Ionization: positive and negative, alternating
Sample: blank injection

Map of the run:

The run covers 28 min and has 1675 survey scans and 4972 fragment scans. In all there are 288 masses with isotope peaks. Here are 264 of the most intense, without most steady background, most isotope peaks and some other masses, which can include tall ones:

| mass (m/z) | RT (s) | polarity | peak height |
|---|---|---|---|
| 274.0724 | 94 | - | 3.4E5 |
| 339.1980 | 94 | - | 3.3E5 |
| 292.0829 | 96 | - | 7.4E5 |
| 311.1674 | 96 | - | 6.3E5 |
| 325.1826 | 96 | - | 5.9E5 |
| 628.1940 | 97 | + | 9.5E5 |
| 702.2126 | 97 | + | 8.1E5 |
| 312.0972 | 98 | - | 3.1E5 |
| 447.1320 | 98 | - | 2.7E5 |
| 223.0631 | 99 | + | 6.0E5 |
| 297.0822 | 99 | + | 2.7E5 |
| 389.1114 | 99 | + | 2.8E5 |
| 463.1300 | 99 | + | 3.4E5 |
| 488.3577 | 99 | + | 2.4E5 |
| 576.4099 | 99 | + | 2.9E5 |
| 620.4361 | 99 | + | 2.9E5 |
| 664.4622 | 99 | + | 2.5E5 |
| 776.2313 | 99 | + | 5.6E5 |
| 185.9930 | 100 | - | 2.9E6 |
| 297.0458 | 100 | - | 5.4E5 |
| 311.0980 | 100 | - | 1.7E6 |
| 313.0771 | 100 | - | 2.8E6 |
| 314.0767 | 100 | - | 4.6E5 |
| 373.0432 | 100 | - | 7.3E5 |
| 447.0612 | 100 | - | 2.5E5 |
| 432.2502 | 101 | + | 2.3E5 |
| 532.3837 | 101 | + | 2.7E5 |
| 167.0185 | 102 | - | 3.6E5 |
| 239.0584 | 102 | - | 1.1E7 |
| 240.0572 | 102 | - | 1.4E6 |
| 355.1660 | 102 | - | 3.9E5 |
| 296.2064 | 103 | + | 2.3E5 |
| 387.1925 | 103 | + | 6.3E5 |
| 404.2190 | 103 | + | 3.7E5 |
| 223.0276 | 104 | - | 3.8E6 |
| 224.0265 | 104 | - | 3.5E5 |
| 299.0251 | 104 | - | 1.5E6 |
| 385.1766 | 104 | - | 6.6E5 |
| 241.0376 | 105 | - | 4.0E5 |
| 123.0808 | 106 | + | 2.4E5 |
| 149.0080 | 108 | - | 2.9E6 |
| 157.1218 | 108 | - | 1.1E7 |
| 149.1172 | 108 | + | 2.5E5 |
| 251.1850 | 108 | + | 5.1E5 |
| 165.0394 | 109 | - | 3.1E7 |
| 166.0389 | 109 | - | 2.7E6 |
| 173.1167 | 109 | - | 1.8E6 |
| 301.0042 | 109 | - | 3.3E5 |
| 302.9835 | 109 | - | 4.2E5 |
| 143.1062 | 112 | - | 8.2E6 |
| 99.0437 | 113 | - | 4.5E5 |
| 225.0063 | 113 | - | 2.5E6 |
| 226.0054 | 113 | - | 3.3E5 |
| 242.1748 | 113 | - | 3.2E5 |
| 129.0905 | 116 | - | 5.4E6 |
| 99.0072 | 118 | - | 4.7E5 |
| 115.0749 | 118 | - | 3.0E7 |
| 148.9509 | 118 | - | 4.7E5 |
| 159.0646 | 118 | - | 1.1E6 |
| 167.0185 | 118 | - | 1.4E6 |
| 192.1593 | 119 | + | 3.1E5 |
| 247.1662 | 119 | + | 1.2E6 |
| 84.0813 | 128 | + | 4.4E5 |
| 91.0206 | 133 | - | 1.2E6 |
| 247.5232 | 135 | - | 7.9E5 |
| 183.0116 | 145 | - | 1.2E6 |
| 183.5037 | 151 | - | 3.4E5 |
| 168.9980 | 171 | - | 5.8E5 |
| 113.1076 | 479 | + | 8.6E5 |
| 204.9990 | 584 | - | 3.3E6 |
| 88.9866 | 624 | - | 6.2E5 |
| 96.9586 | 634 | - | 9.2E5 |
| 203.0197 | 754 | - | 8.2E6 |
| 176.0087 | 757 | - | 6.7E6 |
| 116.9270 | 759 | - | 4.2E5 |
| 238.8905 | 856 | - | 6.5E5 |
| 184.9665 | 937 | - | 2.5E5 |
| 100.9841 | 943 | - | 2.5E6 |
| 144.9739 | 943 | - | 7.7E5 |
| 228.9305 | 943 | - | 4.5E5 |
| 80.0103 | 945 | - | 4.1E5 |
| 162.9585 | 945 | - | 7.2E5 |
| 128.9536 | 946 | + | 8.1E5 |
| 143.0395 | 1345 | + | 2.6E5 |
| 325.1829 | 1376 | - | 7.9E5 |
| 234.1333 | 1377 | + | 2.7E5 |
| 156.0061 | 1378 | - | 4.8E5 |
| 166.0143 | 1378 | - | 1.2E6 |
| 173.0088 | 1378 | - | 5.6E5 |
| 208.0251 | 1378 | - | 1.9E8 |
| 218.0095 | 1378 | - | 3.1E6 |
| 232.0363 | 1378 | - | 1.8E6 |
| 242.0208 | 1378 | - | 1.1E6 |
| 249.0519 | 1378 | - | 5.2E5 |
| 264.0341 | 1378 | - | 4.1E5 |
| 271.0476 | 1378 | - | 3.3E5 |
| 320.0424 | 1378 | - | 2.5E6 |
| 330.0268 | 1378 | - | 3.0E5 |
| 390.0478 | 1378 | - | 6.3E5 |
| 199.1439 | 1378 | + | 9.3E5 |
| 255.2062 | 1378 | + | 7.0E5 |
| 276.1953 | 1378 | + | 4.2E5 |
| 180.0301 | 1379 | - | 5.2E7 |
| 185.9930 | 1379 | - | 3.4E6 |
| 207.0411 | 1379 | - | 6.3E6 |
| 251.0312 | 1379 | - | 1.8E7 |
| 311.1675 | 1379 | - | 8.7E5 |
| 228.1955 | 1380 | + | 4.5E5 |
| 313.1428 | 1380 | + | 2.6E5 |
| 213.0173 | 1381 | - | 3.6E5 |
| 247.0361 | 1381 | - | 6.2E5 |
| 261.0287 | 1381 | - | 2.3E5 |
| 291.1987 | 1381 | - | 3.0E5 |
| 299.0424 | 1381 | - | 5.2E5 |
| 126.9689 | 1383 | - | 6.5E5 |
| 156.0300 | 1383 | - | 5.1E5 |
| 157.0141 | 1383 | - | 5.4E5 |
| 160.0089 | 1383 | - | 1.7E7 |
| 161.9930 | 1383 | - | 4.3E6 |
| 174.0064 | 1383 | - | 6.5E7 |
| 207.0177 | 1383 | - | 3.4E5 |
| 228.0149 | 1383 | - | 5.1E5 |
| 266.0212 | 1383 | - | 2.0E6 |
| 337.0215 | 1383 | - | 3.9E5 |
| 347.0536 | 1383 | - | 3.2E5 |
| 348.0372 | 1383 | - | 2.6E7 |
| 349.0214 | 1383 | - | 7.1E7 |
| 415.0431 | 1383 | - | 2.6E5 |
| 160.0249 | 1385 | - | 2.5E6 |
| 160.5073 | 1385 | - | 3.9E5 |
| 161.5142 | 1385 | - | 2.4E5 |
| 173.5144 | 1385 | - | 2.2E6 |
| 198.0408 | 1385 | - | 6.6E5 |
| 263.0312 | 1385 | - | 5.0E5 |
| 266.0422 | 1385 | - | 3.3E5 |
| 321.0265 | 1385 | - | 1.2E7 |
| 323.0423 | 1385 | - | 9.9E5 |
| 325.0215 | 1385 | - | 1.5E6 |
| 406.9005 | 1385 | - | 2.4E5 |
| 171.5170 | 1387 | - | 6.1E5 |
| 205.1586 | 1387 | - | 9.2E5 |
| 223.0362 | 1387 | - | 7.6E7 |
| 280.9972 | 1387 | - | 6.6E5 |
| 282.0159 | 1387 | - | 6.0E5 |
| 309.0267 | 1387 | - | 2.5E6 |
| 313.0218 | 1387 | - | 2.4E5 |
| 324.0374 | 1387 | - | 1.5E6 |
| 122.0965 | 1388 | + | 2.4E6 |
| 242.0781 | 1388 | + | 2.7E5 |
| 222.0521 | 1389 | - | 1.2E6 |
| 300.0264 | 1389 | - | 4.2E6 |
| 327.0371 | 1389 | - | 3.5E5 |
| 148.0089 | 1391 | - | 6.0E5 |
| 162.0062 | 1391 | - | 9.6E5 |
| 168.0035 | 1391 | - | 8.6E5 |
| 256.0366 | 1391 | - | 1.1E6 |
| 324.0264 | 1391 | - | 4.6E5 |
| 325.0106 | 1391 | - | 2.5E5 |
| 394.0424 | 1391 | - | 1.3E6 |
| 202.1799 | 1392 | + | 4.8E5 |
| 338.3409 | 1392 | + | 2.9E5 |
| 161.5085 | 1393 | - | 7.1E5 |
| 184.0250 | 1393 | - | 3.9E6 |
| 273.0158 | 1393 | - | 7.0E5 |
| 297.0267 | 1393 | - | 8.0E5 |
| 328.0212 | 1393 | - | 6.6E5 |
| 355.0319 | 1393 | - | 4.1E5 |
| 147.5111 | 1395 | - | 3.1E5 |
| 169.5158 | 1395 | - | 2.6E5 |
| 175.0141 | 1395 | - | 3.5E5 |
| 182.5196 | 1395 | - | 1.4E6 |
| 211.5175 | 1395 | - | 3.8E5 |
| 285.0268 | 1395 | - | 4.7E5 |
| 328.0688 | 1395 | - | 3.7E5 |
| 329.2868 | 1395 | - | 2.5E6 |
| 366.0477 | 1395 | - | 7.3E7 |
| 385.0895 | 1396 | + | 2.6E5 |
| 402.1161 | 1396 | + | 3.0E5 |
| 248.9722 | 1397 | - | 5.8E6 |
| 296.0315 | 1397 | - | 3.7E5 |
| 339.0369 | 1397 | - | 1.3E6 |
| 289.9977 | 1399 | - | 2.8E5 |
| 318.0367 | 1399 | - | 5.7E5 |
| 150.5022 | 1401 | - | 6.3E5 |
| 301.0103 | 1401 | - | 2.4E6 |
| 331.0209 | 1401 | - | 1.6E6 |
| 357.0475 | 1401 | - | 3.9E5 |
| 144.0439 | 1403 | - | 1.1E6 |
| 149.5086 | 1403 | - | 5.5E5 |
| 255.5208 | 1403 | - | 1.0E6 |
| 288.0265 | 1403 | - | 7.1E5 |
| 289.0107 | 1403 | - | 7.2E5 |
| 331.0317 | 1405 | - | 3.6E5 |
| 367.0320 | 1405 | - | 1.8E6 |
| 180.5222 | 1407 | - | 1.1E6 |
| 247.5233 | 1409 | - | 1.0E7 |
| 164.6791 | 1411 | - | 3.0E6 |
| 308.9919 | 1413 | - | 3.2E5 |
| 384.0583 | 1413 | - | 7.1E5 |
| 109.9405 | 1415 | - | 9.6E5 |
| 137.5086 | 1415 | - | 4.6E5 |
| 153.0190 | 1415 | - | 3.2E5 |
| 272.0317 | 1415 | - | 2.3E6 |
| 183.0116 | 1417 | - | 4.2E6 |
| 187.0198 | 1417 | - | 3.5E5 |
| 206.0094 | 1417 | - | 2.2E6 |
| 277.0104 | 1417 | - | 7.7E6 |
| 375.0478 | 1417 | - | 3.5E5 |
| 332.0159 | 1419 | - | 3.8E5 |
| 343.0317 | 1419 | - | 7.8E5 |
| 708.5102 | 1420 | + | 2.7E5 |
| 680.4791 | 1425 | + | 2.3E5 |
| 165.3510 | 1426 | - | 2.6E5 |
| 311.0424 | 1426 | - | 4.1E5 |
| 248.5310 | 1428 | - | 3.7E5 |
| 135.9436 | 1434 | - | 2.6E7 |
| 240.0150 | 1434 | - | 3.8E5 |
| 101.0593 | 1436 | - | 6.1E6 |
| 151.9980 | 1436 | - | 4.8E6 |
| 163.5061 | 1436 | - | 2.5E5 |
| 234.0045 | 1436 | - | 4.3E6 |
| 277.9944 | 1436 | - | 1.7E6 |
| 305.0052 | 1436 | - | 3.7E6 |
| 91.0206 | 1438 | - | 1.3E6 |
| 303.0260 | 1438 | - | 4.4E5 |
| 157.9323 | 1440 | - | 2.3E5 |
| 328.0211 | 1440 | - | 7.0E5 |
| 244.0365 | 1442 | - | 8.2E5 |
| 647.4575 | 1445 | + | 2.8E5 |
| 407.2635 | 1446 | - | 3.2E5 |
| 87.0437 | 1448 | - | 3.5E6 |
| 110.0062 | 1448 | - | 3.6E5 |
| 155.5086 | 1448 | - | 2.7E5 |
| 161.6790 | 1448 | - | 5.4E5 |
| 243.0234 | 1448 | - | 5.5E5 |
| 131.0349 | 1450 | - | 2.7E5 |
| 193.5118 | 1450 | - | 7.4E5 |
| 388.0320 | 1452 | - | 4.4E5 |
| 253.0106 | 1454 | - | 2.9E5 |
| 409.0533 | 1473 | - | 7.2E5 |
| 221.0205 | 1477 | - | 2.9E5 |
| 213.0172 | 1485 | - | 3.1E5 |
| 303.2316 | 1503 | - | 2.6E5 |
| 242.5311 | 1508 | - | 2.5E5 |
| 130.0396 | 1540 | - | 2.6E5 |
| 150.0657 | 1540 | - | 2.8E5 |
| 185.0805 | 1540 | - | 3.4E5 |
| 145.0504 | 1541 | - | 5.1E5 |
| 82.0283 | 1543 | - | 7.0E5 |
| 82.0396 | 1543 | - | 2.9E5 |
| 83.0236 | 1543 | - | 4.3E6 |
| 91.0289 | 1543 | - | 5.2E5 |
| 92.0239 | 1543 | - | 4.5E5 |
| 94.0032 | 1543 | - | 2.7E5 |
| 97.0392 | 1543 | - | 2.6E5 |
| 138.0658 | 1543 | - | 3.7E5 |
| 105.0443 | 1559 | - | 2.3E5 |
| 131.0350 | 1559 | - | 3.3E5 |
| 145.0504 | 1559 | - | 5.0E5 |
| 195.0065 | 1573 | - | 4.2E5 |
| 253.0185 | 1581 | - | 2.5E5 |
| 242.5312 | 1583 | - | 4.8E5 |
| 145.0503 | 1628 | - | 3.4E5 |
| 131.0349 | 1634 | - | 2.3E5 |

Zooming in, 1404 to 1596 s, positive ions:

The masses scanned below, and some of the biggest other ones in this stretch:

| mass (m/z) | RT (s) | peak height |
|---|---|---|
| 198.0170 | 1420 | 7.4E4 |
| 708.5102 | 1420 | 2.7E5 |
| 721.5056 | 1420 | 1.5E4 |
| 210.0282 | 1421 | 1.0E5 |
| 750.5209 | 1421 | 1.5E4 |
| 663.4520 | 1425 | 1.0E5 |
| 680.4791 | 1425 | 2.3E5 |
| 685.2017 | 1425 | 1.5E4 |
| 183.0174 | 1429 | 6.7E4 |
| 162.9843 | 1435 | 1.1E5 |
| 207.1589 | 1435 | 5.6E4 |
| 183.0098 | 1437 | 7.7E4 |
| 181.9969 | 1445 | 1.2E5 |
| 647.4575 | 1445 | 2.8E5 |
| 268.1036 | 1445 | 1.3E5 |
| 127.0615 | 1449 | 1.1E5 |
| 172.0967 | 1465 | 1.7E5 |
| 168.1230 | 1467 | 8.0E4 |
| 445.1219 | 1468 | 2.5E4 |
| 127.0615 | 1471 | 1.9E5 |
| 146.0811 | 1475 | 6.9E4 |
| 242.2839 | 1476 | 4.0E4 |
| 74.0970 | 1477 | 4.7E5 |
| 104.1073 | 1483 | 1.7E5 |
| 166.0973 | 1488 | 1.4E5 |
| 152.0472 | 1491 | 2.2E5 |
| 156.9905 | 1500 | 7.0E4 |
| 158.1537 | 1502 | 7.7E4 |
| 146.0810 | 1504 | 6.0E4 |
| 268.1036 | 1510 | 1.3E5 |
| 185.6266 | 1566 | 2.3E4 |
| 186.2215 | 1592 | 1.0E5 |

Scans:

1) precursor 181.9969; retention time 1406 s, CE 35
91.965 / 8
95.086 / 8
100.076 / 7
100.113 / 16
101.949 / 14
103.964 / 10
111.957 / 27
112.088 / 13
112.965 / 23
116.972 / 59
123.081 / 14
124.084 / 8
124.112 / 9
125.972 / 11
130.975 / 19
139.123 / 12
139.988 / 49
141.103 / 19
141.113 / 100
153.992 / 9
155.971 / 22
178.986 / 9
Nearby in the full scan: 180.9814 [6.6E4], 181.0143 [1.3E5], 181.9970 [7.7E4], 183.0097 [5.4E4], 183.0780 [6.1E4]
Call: Reads as nickel adduct ion (NiC4H9N2ONa+). Confidence 0.70. The spectrum may be mixed.

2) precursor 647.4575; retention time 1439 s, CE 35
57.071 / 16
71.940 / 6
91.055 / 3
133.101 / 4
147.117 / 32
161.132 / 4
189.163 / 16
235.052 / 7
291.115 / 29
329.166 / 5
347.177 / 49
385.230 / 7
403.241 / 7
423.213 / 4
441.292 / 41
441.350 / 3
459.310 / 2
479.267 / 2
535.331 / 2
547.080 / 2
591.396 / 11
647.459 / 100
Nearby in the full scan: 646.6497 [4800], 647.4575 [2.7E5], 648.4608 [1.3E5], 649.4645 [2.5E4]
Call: [M+H]+ of C42H63O3P; best candidate, uncertain: Irgafos 168, CC(C)(C)c1ccc(OP(Oc2ccc(C(C)(C)C)cc2C(C)(C)C)Oc2ccc(C(C)(C)C)cc2C(C)(C)C)c(C(C)(C)C)c1. Confidence 0.61. Likely class: Benzene and substituted derivatives.
Possible structures for C42H63O3P [M+H]+ (probability):
  Irgafos 168, CC(C)(C)c1ccc(OP(Oc2ccc(C(C)(C)C)cc2C(C)(C)C)Oc2ccc(C(C)(C)C)cc2C(C)(C)C)c(C(C)(C)C)c1: 0.61
  tris(3,5-ditert-butylphenyl) phosphite, CC(C)(C)c1cc(OP(Oc2cc(C(C)(C)C)cc(C(C)(C)C)c2)Oc2cc(C(C)(C)C)cc(C(C)(C)C)c2)cc(C(C)(C)C)c1: 0.04
  other: 0.35
Peaks:
  m/z 57.071 C4H9+
  m/z 91.055 C7H7+
  m/z 133.101 C10H13+
  m/z 147.117 C11H15+
  m/z 161.132 C12H17+
  m/z 235.052 C12H12O3P+
  m/z 291.115 C16H20O3P+
  m/z 347.177 C20H28O3P+
  m/z 403.241 C24H36O3P+
  m/z 423.213 C26H32O3P+
  m/z 441.350 C26H50O3P+
  m/z 591.396 C38H56O3P+ loss of C4H8
  m/z 647.459 C42H64O3P+ (precursor)

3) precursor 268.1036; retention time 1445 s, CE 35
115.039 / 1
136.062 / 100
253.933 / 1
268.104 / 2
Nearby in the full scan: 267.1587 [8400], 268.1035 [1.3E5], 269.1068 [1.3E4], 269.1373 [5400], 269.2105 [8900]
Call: The ion is C10H14N5O4+. This scan alone may not settle the call. Confidence 0.90.
Possible structures for C10H13N5O4 [M+H]+ (probability):
  Adenosine, Nc1ncnc2c1ncn2C1OC(CO)C(O)C1O: 0.22
  other: 0.78

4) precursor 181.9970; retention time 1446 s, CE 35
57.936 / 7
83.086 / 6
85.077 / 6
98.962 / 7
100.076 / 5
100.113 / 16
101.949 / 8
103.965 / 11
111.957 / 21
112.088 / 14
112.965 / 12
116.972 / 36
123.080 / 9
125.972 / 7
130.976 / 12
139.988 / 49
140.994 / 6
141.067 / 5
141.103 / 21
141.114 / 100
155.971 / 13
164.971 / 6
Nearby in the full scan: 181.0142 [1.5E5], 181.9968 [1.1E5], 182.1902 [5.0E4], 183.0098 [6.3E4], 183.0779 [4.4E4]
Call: Reads as nickel adduct ion (NiC4H9N2ONa+). Confidence 0.70. The spectrum may be mixed.

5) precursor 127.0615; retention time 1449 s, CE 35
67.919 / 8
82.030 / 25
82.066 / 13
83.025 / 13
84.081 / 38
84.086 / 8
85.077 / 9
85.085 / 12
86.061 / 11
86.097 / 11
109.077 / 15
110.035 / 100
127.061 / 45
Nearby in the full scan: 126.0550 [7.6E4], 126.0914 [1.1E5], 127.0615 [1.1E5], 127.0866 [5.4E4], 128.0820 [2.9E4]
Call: Ion C4H7N4O+, likely [M+H]+ of C4H6N4O; structure open. The spectrum may be mixed.

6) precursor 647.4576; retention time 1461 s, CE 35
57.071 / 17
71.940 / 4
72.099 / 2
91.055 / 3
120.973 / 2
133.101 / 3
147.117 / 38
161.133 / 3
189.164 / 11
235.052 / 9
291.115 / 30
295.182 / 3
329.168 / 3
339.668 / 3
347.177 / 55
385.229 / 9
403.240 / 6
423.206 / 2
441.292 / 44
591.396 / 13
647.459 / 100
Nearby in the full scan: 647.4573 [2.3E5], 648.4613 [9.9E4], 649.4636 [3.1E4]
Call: [M+H]+ of C42H63O3P; best candidate, uncertain: Irgafos 168, CC(C)(C)c1ccc(OP(Oc2ccc(C(C)(C)C)cc2C(C)(C)C)Oc2ccc(C(C)(C)C)cc2C(C)(C)C)c(C(C)(C)C)c1. Confidence 0.62. Likely class: Benzene and substituted derivatives.
Possible structures for C42H63O3P [M+H]+ (probability):
  Irgafos 168, CC(C)(C)c1ccc(OP(Oc2ccc(C(C)(C)C)cc2C(C)(C)C)Oc2ccc(C(C)(C)C)cc2C(C)(C)C)c(C(C)(C)C)c1: 0.62
  tris(3,5-ditert-butylphenyl) phosphite, CC(C)(C)c1cc(OP(Oc2cc(C(C)(C)C)cc(C(C)(C)C)c2)Oc2cc(C(C)(C)C)cc(C(C)(C)C)c2)cc(C(C)(C)C)c1: 0.04
  other: 0.34
Peaks:
  m/z 57.071 C4H9+
  m/z 91.055 C7H7+
  m/z 147.117 C11H15+
  m/z 161.133 C12H17+
  m/z 189.164 C14H21+
  m/z 235.052 C12H12O3P+
  m/z 291.115 C16H20O3P+
  m/z 347.177 C20H28O3P+
  m/z 403.240 C24H36O3P+
  m/z 591.396 C38H56O3P+ loss of C4H8
  m/z 647.459 C42H64O3P+ (precursor)

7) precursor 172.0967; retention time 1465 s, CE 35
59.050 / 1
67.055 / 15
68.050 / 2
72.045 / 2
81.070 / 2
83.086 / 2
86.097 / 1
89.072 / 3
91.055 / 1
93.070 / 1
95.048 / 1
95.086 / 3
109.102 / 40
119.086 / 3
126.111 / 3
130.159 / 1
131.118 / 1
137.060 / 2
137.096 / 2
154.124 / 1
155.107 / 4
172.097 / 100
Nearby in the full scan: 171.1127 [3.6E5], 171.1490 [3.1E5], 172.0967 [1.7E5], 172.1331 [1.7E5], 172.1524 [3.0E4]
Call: Tentative composition C8H14NO3+. The call may need more than this one scan. The spectrum may be mixed.

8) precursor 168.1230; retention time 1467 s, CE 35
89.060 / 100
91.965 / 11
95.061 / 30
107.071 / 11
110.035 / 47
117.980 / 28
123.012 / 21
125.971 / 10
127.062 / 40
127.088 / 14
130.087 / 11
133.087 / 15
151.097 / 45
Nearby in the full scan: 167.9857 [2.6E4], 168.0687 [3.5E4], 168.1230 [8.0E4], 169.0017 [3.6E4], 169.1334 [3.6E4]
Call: [M+NH4]+ of C6H14O4; a weak lead is Triethylene glycol, OCCOCCOCCO or something close to it. The spectrum may be mixed.

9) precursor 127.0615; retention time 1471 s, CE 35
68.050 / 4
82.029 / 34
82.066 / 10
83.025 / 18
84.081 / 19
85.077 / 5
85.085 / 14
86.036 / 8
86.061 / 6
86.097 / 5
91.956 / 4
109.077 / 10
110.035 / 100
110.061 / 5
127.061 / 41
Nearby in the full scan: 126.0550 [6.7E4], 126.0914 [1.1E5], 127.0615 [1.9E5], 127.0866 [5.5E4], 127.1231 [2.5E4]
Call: Ion C4H7N4O+, likely [M+H]+ of C4H6N4O; structure open. Confidence 0.92.
Possible structures for C4H6N4O [M+H]+ (probability):
  5-Aminoimidazole-4-carboxamide, NC(=O)c1nc[nH]c1N: 0.25
  other: 0.75
Peaks:
  m/z 83.025 C3H3N2O+ loss of CH4N2
  m/z 110.035 C4H4N3O+ loss of NH3
  m/z 127.061 C4H7N4O+ (precursor)

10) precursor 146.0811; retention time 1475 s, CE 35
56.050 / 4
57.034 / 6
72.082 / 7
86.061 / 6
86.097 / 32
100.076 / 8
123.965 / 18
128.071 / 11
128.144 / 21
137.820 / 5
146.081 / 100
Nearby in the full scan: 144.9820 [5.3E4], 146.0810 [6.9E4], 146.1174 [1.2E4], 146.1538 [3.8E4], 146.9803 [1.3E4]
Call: Ion C6H12NO3+, likely [M+H]+ of C6H11NO3; structure open. Confidence 0.82.
Possible structures for C6H11NO3 [M+H]+ (probability):
  N-Propionylalanine, CCC(=O)NC(C)C(=O)O: 0.10
  other: 0.90
Peaks:
  m/z 56.050 C3H6N+ loss of C3H6O3
  m/z 57.034 C3H5O+ loss of C3H7NO2
  m/z 72.082 C4H10N+ loss of C2H2O3
  m/z 86.061 C4H8NO+ loss of C2H4O2
  m/z 100.076 C5H10NO+ loss of CH2O2
  m/z 128.071 C6H10NO2+ loss of H2O
  m/z 146.081 C6H12NO3+ (precursor)

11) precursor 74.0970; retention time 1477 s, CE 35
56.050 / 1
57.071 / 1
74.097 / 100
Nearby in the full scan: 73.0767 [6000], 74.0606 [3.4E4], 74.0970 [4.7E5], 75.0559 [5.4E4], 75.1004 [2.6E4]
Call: Tentative composition C4H12N+. Confidence 0.86. Likely class: Organonitrogen compounds.
Peaks:
  m/z 57.071 C4H9+ loss of NH3
  m/z 74.097 C4H12N+ (precursor)

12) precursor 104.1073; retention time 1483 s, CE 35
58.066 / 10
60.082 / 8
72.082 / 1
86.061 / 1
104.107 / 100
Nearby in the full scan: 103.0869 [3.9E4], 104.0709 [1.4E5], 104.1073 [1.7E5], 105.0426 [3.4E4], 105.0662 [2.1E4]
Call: [M]+ of C5H14NO; a weak lead is Choline, C[N+](C)(C)CCO or something close to it. Confidence 0.61. Likely class: Organonitrogen compounds.
Possible structures for C5H14NO [M]+ (probability):
  Choline, C[N+](C)(C)CCO: 0.45
  other: 0.55
Peaks:
  m/z 58.066 C3H8N+ loss of C2H6O
  m/z 60.082 C3H10N+ loss of C2H4O
  m/z 72.082 C4H10N+ loss of CH4O
  m/z 104.107 C5H14NO+ (precursor)

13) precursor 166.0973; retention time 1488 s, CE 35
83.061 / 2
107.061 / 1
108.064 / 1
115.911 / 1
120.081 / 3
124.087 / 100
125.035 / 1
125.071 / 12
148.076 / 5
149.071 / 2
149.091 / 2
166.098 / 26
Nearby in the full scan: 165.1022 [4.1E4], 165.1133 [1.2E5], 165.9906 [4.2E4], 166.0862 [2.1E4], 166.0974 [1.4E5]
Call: Ion C8H12N3O+, likely [M+H]+ of C8H11N3O; structure open. Confidence 0.85.
Peaks:
  m/z 124.087 C6H10N3+ loss of C2H2O
  m/z 125.071 C6H9N2O+ loss of C2H3N
  m/z 166.098 C8H12N3O+ (precursor)

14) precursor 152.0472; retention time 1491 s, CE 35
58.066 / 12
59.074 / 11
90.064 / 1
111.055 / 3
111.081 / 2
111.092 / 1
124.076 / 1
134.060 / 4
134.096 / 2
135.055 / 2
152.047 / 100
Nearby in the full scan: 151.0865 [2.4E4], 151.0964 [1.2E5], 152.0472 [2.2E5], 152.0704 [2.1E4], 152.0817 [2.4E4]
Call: [M+K]+ of C6H11NO; best candidate, uncertain: Caprolactam, OC1=NCCCCC1. Another ion of the same compound would help confirm this. Confidence 0.61.
Peaks:
  m/z 58.066 C3H8N+ loss of C3H3KO
  m/z 152.047 C6H11KNO+ (precursor)

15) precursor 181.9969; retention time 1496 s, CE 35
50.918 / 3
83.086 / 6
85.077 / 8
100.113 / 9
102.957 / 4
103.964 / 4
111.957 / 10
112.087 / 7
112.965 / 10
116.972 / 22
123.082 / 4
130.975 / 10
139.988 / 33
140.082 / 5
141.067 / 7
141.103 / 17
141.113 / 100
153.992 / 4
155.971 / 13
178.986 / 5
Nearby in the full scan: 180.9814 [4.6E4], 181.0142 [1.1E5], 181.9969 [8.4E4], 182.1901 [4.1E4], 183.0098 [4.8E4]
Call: Reads as nickel adduct ion (NiC4H9N2ONa+). Confidence 0.70. The spectrum may be mixed.

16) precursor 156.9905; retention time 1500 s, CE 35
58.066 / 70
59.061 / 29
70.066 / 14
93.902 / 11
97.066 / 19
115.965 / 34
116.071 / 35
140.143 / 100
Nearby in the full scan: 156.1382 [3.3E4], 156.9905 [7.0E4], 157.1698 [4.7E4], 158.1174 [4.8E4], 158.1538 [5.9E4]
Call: No annotation. The spectrum may be mixed.

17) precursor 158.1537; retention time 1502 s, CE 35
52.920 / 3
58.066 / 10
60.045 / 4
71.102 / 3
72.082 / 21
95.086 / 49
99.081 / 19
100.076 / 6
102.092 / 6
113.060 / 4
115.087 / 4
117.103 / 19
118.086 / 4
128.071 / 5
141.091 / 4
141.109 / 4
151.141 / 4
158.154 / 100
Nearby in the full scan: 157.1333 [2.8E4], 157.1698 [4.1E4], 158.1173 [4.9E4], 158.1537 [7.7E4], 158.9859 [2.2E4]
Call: Ion C9H20NO+, likely [M+H]+ of C9H19NO; structure open. Confidence 0.71. The spectrum may be mixed.
Peaks:
  m/z 58.066 C3H8N+ loss of C6H12O
  m/z 60.045 C2H6NO+ loss of C7H14
  m/z 72.082 C4H10N+ loss of C5H10O
  m/z 95.086 C7H11+
  m/z 99.081 C6H11O+ loss of C3H9N
  m/z 100.076 C5H10NO+ loss of C4H10
  m/z 102.092 C5H12NO+ loss of C4H8
  m/z 158.154 C9H20NO+ (precursor)

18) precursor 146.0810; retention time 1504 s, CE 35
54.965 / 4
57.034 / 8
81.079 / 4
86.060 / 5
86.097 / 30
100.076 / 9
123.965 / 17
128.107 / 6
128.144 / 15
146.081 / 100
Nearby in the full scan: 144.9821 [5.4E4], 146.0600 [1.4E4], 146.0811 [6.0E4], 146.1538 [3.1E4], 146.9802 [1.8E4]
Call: Ion C6H12NO3+, likely [M+H]+ of C6H11NO3; structure open. Confidence 0.80.
Peaks:
  m/z 57.034 C3H5O+ loss of C3H7NO2
  m/z 86.060 C4H8NO+ loss of C2H4O2
  m/z 100.076 C5H10NO+ loss of CH2O2
  m/z 146.081 C6H12NO3+ (precursor)

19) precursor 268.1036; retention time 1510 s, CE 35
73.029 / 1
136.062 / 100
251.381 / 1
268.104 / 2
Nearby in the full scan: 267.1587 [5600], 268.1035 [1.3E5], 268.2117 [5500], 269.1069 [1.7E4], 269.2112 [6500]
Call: The ion is C10H14N5O4+. This scan alone may not settle the call. Confidence 0.90.
Possible structures for C10H13N5O4 [M+H]+ (probability):
  Adenosine, Nc1ncnc2c1ncn2C1OC(CO)C(O)C1O: 0.22
  2-(6-aminopurin-9-yl)-5-methoxyoxolane-3,4-diol, COC1OC(n2cnc3c(N)ncnc32)C(O)C1O: 0.03
  2-(hydroxymethyl)-5-(2-imino-1H-purin-9-yl)oxolane-3,4-diol, N=c1nc2c(c[nH]1)ncn2C1OC(CO)C(O)C1O: 0.03
  other: 0.72

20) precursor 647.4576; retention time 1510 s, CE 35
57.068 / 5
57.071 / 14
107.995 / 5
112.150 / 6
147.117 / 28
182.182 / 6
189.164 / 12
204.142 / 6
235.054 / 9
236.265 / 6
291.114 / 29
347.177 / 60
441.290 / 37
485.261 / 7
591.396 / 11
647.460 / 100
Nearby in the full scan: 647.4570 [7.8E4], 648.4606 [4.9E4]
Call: Formula candidates: C37H64N2O5P+, score 0.13. Mass differences fit C4H8 to 591.396. Small ions: 57.071 C4H9+.

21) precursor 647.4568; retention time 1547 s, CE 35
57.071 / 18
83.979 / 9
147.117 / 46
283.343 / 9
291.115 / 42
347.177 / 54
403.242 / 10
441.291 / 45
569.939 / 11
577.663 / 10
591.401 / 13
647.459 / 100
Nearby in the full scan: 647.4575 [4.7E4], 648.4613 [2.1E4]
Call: [M+H]+ of C42H63O3P; best candidate, uncertain: Irgafos 168, CC(C)(C)c1ccc(OP(Oc2ccc(C(C)(C)C)cc2C(C)(C)C)Oc2ccc(C(C)(C)C)cc2C(C)(C)C)c(C(C)(C)C)c1. Confidence 0.59. Likely class: Benzene and substituted derivatives.
Possible structures for C42H63O3P [M+H]+ (probability):
  Irgafos 168, CC(C)(C)c1ccc(OP(Oc2ccc(C(C)(C)C)cc2C(C)(C)C)Oc2ccc(C(C)(C)C)cc2C(C)(C)C)c(C(C)(C)C)c1: 0.59
  tris(3,5-ditert-butylphenyl) phosphite, CC(C)(C)c1cc(OP(Oc2cc(C(C)(C)C)cc(C(C)(C)C)c2)Oc2cc(C(C)(C)C)cc(C(C)(C)C)c2)cc(C(C)(C)C)c1: 0.04
  other: 0.37
Peaks:
  m/z 57.071 C4H9+
  m/z 147.117 C11H15+
  m/z 291.115 C16H20O3P+
  m/z 347.177 C20H28O3P+
  m/z 403.242 C24H36O3P+
  m/z 591.401 C38H56O3P+ loss of C4H8
  m/z 647.459 C42H64O3P+ (precursor)

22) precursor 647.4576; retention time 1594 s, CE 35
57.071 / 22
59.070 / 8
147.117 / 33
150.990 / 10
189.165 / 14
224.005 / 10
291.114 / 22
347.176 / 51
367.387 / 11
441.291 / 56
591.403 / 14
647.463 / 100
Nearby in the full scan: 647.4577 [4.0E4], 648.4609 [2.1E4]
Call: Small ions: 147.117 C11H15+, 57.071 C4H9+.

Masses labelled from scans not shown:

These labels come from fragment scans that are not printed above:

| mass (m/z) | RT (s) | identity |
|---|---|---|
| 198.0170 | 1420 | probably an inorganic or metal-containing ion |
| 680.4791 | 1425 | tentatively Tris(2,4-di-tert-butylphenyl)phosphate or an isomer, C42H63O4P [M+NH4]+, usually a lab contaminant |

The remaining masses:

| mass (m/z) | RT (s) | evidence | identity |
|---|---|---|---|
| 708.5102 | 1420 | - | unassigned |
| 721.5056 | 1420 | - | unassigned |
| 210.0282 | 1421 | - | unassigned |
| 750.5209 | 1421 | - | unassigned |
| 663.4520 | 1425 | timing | probably [M+H]+ of the molecule that gives 680.4791 (tentatively Tris(2,4-di-tert-butylphenyl)phosphate or an isomer), usually a lab contaminant |
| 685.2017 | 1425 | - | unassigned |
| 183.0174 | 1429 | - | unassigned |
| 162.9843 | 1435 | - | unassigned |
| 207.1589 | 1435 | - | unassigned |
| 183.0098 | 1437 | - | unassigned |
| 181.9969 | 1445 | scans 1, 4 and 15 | probably a nickel adduct ion |
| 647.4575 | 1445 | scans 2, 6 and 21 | tentatively Irgafos 168, C42H63O3P [M+H]+, usually a lab contaminant |
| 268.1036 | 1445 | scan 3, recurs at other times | probably C10H14N5O4+ (perhaps background, or a peak's tail) |
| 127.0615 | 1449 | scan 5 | probably C4H6N4O [M+H]+ (the spectrum may be mixed) |
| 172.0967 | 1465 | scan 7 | tentatively C8H14NO3+ (the spectrum may be mixed) |
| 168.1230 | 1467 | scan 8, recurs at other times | tentatively Triethylene glycol or an isomer, C6H14O4 [M+NH4]+ (the spectrum may be mixed), usually a lab contaminant (perhaps background, or a peak's tail) |
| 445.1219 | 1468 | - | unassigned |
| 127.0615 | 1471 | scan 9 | probably C4H6N4O [M+H]+ |
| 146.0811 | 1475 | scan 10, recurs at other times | probably C6H11NO3 [M+H]+ (perhaps background, or a peak's tail) |
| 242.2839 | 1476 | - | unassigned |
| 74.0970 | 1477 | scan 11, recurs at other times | tentatively C4H12N+ (perhaps background, or a peak's tail) |
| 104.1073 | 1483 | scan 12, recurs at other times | tentatively Choline or an isomer, C5H14NO [M]+ (perhaps background, or a peak's tail) |
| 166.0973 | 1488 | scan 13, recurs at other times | probably C8H11N3O [M+H]+ (perhaps background, or a peak's tail) |
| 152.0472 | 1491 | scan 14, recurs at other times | tentatively Caprolactam, C6H11NO [M+K]+, usually a lab contaminant (perhaps background, or a peak's tail) |
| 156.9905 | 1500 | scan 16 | unassigned |
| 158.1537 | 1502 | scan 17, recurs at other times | probably C9H19NO [M+H]+ (the spectrum may be mixed) (perhaps background, or a peak's tail) |
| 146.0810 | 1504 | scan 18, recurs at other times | probably C6H11NO3 [M+H]+ (perhaps background, or a peak's tail) |
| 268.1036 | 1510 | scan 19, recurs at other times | probably C10H14N5O4+ (perhaps background, or a peak's tail) |
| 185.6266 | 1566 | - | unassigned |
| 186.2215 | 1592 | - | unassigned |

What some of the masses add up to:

- At 1425 s, 2 masses probably come from one molecule, tentatively Tris(2,4-di-tert-butylphenyl)phosphate or an isomer (C42H63O4P), usually a lab contaminant: 680.4791 [M+NH4]+ and 663.4520 [M+H]+.